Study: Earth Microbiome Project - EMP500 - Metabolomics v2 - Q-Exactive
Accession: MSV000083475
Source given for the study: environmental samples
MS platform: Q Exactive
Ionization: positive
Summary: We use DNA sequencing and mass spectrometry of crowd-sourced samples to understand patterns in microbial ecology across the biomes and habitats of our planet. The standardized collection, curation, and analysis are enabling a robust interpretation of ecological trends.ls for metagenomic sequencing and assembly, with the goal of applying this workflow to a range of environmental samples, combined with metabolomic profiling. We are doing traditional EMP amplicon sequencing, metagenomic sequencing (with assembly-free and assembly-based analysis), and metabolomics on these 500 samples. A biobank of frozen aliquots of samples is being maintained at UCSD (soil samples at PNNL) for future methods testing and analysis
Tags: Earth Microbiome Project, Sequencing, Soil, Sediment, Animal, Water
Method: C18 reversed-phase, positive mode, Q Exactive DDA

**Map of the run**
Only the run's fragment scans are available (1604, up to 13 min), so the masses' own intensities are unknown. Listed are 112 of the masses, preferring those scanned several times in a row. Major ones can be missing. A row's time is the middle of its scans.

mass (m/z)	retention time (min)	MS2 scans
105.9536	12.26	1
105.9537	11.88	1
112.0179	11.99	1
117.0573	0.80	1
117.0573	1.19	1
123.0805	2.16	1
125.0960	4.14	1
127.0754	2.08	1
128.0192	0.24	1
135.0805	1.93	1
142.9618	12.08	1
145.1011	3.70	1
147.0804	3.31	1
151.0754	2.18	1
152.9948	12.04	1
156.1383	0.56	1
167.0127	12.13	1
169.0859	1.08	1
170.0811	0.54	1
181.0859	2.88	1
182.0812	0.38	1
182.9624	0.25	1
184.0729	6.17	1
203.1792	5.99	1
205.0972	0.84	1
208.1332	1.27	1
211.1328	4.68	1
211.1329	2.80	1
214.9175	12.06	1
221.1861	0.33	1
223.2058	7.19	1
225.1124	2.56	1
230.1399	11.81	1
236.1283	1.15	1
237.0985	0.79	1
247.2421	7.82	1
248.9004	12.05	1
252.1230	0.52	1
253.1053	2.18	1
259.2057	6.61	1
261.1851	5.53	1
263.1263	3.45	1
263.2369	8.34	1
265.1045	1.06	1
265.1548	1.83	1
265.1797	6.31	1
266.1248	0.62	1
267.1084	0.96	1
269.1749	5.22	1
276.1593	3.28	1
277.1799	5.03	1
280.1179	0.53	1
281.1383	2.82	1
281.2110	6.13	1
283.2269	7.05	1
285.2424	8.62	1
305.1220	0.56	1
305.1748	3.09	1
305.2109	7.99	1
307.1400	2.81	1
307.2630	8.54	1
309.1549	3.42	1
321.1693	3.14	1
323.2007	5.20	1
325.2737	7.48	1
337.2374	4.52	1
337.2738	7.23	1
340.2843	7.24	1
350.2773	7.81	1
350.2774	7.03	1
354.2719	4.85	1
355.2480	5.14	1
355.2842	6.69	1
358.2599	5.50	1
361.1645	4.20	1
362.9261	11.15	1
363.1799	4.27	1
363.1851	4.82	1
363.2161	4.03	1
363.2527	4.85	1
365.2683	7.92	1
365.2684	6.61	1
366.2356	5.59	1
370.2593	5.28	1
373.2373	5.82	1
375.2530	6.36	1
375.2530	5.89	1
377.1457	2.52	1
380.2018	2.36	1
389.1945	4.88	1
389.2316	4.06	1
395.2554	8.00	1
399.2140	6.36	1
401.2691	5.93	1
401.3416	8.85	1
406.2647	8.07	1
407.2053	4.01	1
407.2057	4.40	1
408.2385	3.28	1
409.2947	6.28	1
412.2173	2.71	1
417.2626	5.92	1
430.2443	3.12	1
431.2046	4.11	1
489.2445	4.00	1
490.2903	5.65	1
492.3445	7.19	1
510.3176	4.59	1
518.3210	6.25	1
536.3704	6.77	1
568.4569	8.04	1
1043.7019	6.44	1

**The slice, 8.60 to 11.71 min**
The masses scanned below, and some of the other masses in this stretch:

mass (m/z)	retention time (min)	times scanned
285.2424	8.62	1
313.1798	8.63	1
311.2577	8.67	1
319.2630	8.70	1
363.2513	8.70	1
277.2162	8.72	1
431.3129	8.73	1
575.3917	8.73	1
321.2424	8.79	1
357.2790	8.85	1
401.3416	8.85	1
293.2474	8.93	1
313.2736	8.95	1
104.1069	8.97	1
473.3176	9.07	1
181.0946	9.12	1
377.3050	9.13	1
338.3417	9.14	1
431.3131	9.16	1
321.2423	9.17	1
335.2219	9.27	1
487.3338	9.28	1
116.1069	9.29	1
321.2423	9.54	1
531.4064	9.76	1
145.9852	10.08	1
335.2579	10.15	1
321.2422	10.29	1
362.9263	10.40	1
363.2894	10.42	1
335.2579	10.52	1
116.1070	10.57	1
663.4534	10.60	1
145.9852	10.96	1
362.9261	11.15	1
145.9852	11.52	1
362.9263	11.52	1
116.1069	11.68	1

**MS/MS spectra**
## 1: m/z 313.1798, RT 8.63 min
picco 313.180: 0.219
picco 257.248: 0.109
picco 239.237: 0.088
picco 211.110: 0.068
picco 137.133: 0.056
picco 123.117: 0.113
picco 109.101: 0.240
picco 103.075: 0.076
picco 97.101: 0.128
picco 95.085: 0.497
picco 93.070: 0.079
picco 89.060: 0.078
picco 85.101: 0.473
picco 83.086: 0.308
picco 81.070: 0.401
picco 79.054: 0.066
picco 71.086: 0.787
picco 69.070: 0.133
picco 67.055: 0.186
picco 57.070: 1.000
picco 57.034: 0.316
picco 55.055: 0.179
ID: Composition C20H25O3+; not identified further. This scan alone may not settle the call.
Fragment ions: 55.055 C4H7+ | 57.034 C3H5O+ | 57.070 C4H9+ | 67.055 C5H7+ | 69.070 C5H9+ | 71.086 C5H11+ | 79.054 C6H7+ | 81.070 C6H9+ | 83.086 C6H11+ | 85.101 C6H13+ | 93.070 C7H9+ | 95.085 C7H11+ | 97.101 C7H13+ | 103.075 C5H11O2+ | 109.101 C8H13+ | 123.117 C9H15+ (loss of C11H10O3) | 137.133 C10H17+ (loss of C10H8O3) | 313.180 C20H25O3+ precursor

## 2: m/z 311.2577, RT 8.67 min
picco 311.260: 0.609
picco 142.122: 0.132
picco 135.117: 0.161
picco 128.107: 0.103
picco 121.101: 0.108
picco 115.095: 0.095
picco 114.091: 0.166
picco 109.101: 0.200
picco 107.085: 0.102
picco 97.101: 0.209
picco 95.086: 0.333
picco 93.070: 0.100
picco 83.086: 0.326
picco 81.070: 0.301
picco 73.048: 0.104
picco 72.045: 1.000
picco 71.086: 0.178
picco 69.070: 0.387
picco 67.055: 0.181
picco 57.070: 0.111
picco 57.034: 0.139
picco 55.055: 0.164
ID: Composition C19H35O3+; not identified further. Class: Glycerolipids.
Fragment ions: 55.055 C4H7+ | 57.034 C3H5O+ | 57.070 C4H9+ | 67.055 C5H7+ | 69.070 C5H9+ | 71.086 C5H11+ | 81.070 C6H9+ | 83.086 C6H11+ | 93.070 C7H9+ | 95.086 C7H11+ | 97.101 C7H13+ | 107.085 C8H11+ | 109.101 C8H13+ | 135.117 C10H15+ (loss of C9H20O3) | 311.260 C19H35O3+ precursor

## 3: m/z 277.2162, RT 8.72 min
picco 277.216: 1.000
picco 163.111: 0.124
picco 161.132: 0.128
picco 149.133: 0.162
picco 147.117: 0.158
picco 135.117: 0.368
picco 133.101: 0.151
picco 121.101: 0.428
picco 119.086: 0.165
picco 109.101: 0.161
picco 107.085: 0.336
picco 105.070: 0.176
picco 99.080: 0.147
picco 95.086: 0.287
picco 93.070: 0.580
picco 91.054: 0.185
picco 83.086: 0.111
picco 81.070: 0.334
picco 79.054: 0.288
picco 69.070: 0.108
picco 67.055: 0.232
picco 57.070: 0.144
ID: Composition C18H29O2+; not identified further.
Fragment ions: 57.070 C4H9+ | 67.055 C5H7+ | 69.070 C5H9+ | 79.054 C6H7+ (loss of C12H22O2) | 81.070 C6H9+ (loss of C12H20O2) | 83.086 C6H11+ (loss of C12H18O2) | 91.054 C7H7+ (loss of C11H22O2) | 93.070 C7H9+ (loss of C11H20O2) | 95.086 C7H11+ (loss of C11H18O2) | 99.080 C6H11O+ (loss of C12H18O) | 105.070 C8H9+ (loss of C10H20O2) | 107.085 C8H11+ (loss of C10H18O2) | 109.101 C8H13+ (loss of C10H16O2) | 119.086 C9H11+ (loss of C9H18O2) | 135.117 C10H15+ (loss of C8H14O2) | 147.117 C11H15+ (loss of C7H14O2) | 149.133 C11H17+ (loss of C7H12O2) | 161.132 C12H17+ (loss of C6H12O2) | 163.111 C11H15O+ (loss of C7H14O) | 277.216 C18H29O2+ precursor

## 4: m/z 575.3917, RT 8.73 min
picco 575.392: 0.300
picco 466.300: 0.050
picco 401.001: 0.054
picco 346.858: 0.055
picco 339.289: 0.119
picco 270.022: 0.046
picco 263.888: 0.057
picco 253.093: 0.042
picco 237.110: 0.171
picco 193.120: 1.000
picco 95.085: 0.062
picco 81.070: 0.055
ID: By mass alone: 95.085 C7H11+, 81.070 C6H9+.

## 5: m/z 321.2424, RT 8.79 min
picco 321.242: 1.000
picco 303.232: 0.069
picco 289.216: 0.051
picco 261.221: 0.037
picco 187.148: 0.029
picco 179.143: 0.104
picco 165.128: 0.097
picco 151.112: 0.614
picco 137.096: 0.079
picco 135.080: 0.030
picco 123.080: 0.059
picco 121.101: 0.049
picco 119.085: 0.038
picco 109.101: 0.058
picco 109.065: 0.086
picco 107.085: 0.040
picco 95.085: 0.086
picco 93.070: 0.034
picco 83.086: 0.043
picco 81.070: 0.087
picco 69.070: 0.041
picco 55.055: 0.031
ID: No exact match. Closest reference: FA 18:4 ethyl ester ([M+H]+ 305.2475), shifted by +15.9949 (+O). So [M+H]+ of C20H32O3. Treat the relationship as a lead only.
Fragment ions: 55.055 C4H7+ | 69.070 C5H9+ | 81.070 C6H9+ | 83.086 C6H11+ | 93.070 C7H9+ | 95.085 C7H11+ | 107.085 C8H11+ | 109.065 C7H9O+ | 109.101 C8H13+ | 119.085 C9H11+ | 123.080 C8H11O+ (loss of C12H22O2) | 137.096 C9H13O+ (loss of C11H20O2) | 151.112 C10H15O+ (loss of C10H18O2) | 165.128 C11H17O+ (loss of C9H16O2) | 179.143 C12H19O+ (loss of C8H14O2) | 321.242 C20H33O3+ precursor

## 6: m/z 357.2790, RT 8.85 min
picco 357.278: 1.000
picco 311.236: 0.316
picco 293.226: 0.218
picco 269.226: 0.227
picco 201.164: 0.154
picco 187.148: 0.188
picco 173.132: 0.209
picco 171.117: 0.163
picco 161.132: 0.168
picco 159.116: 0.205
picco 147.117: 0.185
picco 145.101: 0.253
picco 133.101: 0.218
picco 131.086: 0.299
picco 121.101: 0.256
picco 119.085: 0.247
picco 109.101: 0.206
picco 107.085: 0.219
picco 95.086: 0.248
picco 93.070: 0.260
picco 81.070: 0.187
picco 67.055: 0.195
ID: Composition C24H37O2+; not identified further.
Fragment ions: 67.055 C5H7+ | 81.070 C6H9+ | 93.070 C7H9+ | 95.086 C7H11+ | 107.085 C8H11+ | 109.101 C8H13+ | 119.085 C9H11+ | 147.117 C11H15+ | 159.116 C12H15+ (loss of C12H22O2) | 161.132 C12H17+ (loss of C12H20O2) | 171.117 C13H15+ (loss of C11H22O2) | 173.132 C13H17+ (loss of C11H20O2) | 187.148 C14H19+ (loss of C10H18O2) | 201.164 C15H21+ (loss of C9H16O2) | 269.226 C20H29+ (loss of C4H8O2) | 293.226 C22H29+ | 357.278 C24H37O2+ precursor

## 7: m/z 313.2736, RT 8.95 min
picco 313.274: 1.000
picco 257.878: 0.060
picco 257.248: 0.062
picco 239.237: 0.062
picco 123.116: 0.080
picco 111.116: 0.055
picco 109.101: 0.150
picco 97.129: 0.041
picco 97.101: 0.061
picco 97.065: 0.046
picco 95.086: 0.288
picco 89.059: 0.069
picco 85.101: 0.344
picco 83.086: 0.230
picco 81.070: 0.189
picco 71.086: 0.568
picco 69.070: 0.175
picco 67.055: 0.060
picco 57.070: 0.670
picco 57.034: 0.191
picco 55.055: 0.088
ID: Composition C19H37O3+; not identified further. Class: Glycerolipids.
Fragment ions: 55.055 C4H7+ | 57.034 C3H5O+ | 57.070 C4H9+ | 67.055 C5H7+ | 69.070 C5H9+ | 71.086 C5H11+ | 81.070 C6H9+ | 83.086 C6H11+ | 85.101 C6H13+ | 95.086 C7H11+ | 97.065 C6H9O+ | 97.101 C7H13+ | 109.101 C8H13+ | 111.116 C8H15+ | 123.116 C9H15+ (loss of C10H22O3) | 239.237 C16H31O+ (loss of C3H6O2) | 257.248 C16H33O2+ (loss of C3H4O) | 313.274 C19H37O3+ precursor

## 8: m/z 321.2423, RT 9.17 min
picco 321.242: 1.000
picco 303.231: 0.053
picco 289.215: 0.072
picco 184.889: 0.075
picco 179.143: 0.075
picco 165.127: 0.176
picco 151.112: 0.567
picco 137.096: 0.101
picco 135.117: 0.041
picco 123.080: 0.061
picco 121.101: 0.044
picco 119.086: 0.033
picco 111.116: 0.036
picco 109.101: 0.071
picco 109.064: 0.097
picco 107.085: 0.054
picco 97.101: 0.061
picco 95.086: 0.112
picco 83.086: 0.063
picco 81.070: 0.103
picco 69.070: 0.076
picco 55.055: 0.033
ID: Composition C20H33O3+; not identified further.
Fragment ions: 55.055 C4H7+ | 69.070 C5H9+ | 81.070 C6H9+ | 83.086 C6H11+ | 95.086 C7H11+ | 97.101 C7H13+ | 107.085 C8H11+ | 109.064 C7H9O+ | 109.101 C8H13+ | 111.116 C8H15+ | 119.086 C9H11+ | 123.080 C8H11O+ (loss of C12H22O2) | 135.117 C10H15+ (loss of C10H18O3) | 137.096 C9H13O+ (loss of C11H20O2) | 151.112 C10H15O+ (loss of C10H18O2) | 165.127 C11H17O+ (loss of C9H16O2) | 179.143 C12H19O+ (loss of C8H14O2) | 289.215 C19H29O2+ (loss of CH4O) | 303.231 C20H31O2+ (loss of H2O) | 321.242 C20H33O3+ precursor

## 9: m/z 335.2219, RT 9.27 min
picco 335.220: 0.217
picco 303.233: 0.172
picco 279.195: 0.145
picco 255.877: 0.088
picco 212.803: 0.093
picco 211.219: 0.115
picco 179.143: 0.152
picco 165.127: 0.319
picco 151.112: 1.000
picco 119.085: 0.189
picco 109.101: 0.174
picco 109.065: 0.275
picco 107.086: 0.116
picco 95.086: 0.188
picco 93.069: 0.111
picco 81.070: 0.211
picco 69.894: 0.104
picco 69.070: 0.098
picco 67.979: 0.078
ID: Composition C20H31O4+; not identified further.
Ranked candidates for C20H30O4 [M+H]+: 13% CCC1OC(=O)C(C)C(=O)C(C)=CC(C)CC(C)C(=O)C=CC1C | 7% CC1(C(=O)O)CCCC2(C)C3CCC4CC3(CCC12)CC4C(=O)O | 80% something else
Fragment ions: 69.070 C5H9+ | 81.070 C6H9+ | 93.069 C7H9+ | 95.086 C7H11+ | 107.086 C8H11+ | 109.065 C7H9O+ | 109.101 C8H13+ | 119.085 C9H11+ | 151.112 C10H15O+ (loss of C10H16O3) | 165.127 C11H17O+ (loss of C9H14O3) | 179.143 C12H19O+ (loss of C8H12O3) | 279.195 C17H27O3+ (loss of C3H4O) | 335.220 C20H31O4+ precursor

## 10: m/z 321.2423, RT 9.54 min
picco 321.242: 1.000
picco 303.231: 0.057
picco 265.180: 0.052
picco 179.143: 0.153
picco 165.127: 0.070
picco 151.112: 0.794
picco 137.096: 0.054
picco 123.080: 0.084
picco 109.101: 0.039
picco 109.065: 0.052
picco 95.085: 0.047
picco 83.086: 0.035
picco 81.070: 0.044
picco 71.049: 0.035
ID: Composition C20H33O3+; not identified further.
Fragment ions: 71.049 C4H7O+ | 81.070 C6H9+ | 83.086 C6H11+ | 95.085 C7H11+ | 109.065 C7H9O+ | 109.101 C8H13+ | 123.080 C8H11O+ (loss of C12H22O2) | 137.096 C9H13O+ (loss of C11H20O2) | 151.112 C10H15O+ (loss of C10H18O2) | 165.127 C11H17O+ (loss of C9H16O2) | 179.143 C12H19O+ (loss of C8H14O2) | 265.180 C16H25O3+ (loss of C4H8) | 303.231 C20H31O2+ (loss of H2O) | 321.242 C20H33O3+ precursor

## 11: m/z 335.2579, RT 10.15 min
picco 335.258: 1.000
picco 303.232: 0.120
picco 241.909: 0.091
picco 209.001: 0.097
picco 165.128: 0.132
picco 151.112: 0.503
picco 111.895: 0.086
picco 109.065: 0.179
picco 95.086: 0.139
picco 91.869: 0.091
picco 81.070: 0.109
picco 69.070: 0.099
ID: Composition C21H35O3+; not identified further.
Ranked candidates for C21H34O3 [M+H]+: 20% CCCc1oc(C=CCCCCCCCCC(=O)OC)c(C)c1C (in silico) | 80% something else
Fragment ions: 69.070 C5H9+ | 81.070 C6H9+ | 95.086 C7H11+ | 109.065 C7H9O+ | 151.112 C10H15O+ (loss of C11H20O2) | 165.128 C11H17O+ (loss of C10H18O2) | 303.232 C20H31O2+ (loss of CH4O) | 335.258 C21H35O3+ precursor

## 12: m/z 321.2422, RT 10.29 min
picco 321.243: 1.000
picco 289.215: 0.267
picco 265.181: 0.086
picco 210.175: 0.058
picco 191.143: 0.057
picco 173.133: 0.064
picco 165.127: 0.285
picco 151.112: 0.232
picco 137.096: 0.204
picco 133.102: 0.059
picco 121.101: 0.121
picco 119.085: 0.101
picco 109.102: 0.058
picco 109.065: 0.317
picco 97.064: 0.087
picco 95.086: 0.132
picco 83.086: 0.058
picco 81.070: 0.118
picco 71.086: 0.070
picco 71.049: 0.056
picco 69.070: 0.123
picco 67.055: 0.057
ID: Likely formula C20H32O3 ([M+H]+, ion C20H33O3+).
Fragment ions: 67.055 C5H7+ | 69.070 C5H9+ | 71.049 C4H7O+ | 71.086 C5H11+ | 81.070 C6H9+ | 83.086 C6H11+ | 95.086 C7H11+ | 97.064 C6H9O+ | 109.065 C7H9O+ | 109.102 C8H13+ | 119.085 C9H11+ | 137.096 C9H13O+ (loss of C11H20O2) | 151.112 C10H15O+ (loss of C10H18O2) | 165.127 C11H17O+ (loss of C9H16O2) | 173.133 C13H17+ (loss of C7H16O3) | 191.143 C13H19O+ (loss of C7H14O2) | 265.181 C16H25O3+ (loss of C4H8) | 321.243 C20H33O3+ precursor

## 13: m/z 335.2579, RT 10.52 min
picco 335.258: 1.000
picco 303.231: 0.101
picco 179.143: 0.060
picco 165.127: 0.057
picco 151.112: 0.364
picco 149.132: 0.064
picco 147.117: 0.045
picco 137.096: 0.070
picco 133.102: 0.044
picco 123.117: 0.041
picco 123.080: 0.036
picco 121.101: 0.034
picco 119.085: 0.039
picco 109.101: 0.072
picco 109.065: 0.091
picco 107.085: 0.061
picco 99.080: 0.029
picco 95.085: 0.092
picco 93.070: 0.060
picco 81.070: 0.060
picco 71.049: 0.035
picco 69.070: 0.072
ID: Likely formula C21H34O3 ([M+H]+, ion C21H35O3+).
Ranked candidates for C21H34O3 [M+H]+: 16% CCCc1oc(C=CCCCCCCCCC(=O)OC)c(C)c1C (in silico) | 3% COC(=O)CC(C)CCC1(C)C2=C(CCC1C)C(C)(C)C(=O)CC2 | 81% something else
Fragment ions: 69.070 C5H9+ | 71.049 C4H7O+ | 81.070 C6H9+ | 93.070 C7H9+ | 95.085 C7H11+ | 99.080 C6H11O+ | 107.085 C8H11+ | 109.065 C7H9O+ | 109.101 C8H13+ | 119.085 C9H11+ | 123.080 C8H11O+ | 123.117 C9H15+ | 137.096 C9H13O+ (loss of C12H22O2) | 147.117 C11H15+ (loss of C10H20O3) | 149.132 C11H17+ (loss of C10H18O3) | 151.112 C10H15O+ (loss of C11H20O2) | 165.127 C11H17O+ (loss of C10H18O2) | 179.143 C12H19O+ (loss of C9H16O2) | 303.231 C20H31O2+ (loss of CH4O) | 335.258 C21H35O3+ precursor

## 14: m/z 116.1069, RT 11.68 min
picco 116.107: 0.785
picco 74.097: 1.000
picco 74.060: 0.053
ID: Composition C6H14NO+; not identified further. Class: Carboxylic acids and derivatives.
Fragment ions: 74.060 C3H8NO+ (loss of C3H6) | 74.097 C4H12N+ (loss of C2H2O) | 116.107 C6H14NO+ precursor

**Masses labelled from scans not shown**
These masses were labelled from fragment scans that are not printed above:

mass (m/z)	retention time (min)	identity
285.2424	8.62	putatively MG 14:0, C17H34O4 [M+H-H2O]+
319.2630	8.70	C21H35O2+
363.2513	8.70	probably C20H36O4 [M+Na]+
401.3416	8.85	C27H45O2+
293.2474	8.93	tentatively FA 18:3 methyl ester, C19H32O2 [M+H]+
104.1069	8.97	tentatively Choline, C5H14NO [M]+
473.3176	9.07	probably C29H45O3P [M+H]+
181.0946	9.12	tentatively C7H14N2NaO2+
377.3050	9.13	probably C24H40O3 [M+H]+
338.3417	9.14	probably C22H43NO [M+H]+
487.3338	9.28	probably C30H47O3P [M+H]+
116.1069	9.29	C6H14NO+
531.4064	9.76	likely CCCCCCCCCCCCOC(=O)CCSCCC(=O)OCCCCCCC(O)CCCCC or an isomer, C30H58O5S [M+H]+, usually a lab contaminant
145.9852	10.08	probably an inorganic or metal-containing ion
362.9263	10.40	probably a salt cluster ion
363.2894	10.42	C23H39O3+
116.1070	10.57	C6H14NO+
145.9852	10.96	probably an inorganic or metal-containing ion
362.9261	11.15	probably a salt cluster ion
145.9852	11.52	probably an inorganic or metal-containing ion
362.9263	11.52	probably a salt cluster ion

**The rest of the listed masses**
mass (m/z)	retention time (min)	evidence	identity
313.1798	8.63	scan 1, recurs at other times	probably C20H25O3+ (perhaps background, or a peak's tail)
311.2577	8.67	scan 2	C19H35O3+
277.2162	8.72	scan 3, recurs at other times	C18H29O2+ (perhaps background, or a peak's tail)
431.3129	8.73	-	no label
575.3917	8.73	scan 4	no label
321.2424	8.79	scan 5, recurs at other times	probably C20H32O3 [M+H]+ (perhaps background, or a peak's tail)
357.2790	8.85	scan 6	C24H37O2+
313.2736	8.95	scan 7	C19H37O3+
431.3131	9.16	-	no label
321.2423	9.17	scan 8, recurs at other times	C20H33O3+ (perhaps background, or a peak's tail)
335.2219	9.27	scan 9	C20H31O4+
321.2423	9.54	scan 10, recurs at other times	C20H33O3+ (perhaps background, or a peak's tail)
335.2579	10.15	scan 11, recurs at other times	C21H35O3+ (perhaps background, or a peak's tail)
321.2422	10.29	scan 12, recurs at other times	probably C20H32O3 [M+H]+ (perhaps background, or a peak's tail)
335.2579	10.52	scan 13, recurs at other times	probably C21H34O3 [M+H]+ (perhaps background, or a peak's tail)
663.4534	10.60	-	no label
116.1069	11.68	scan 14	C6H14NO+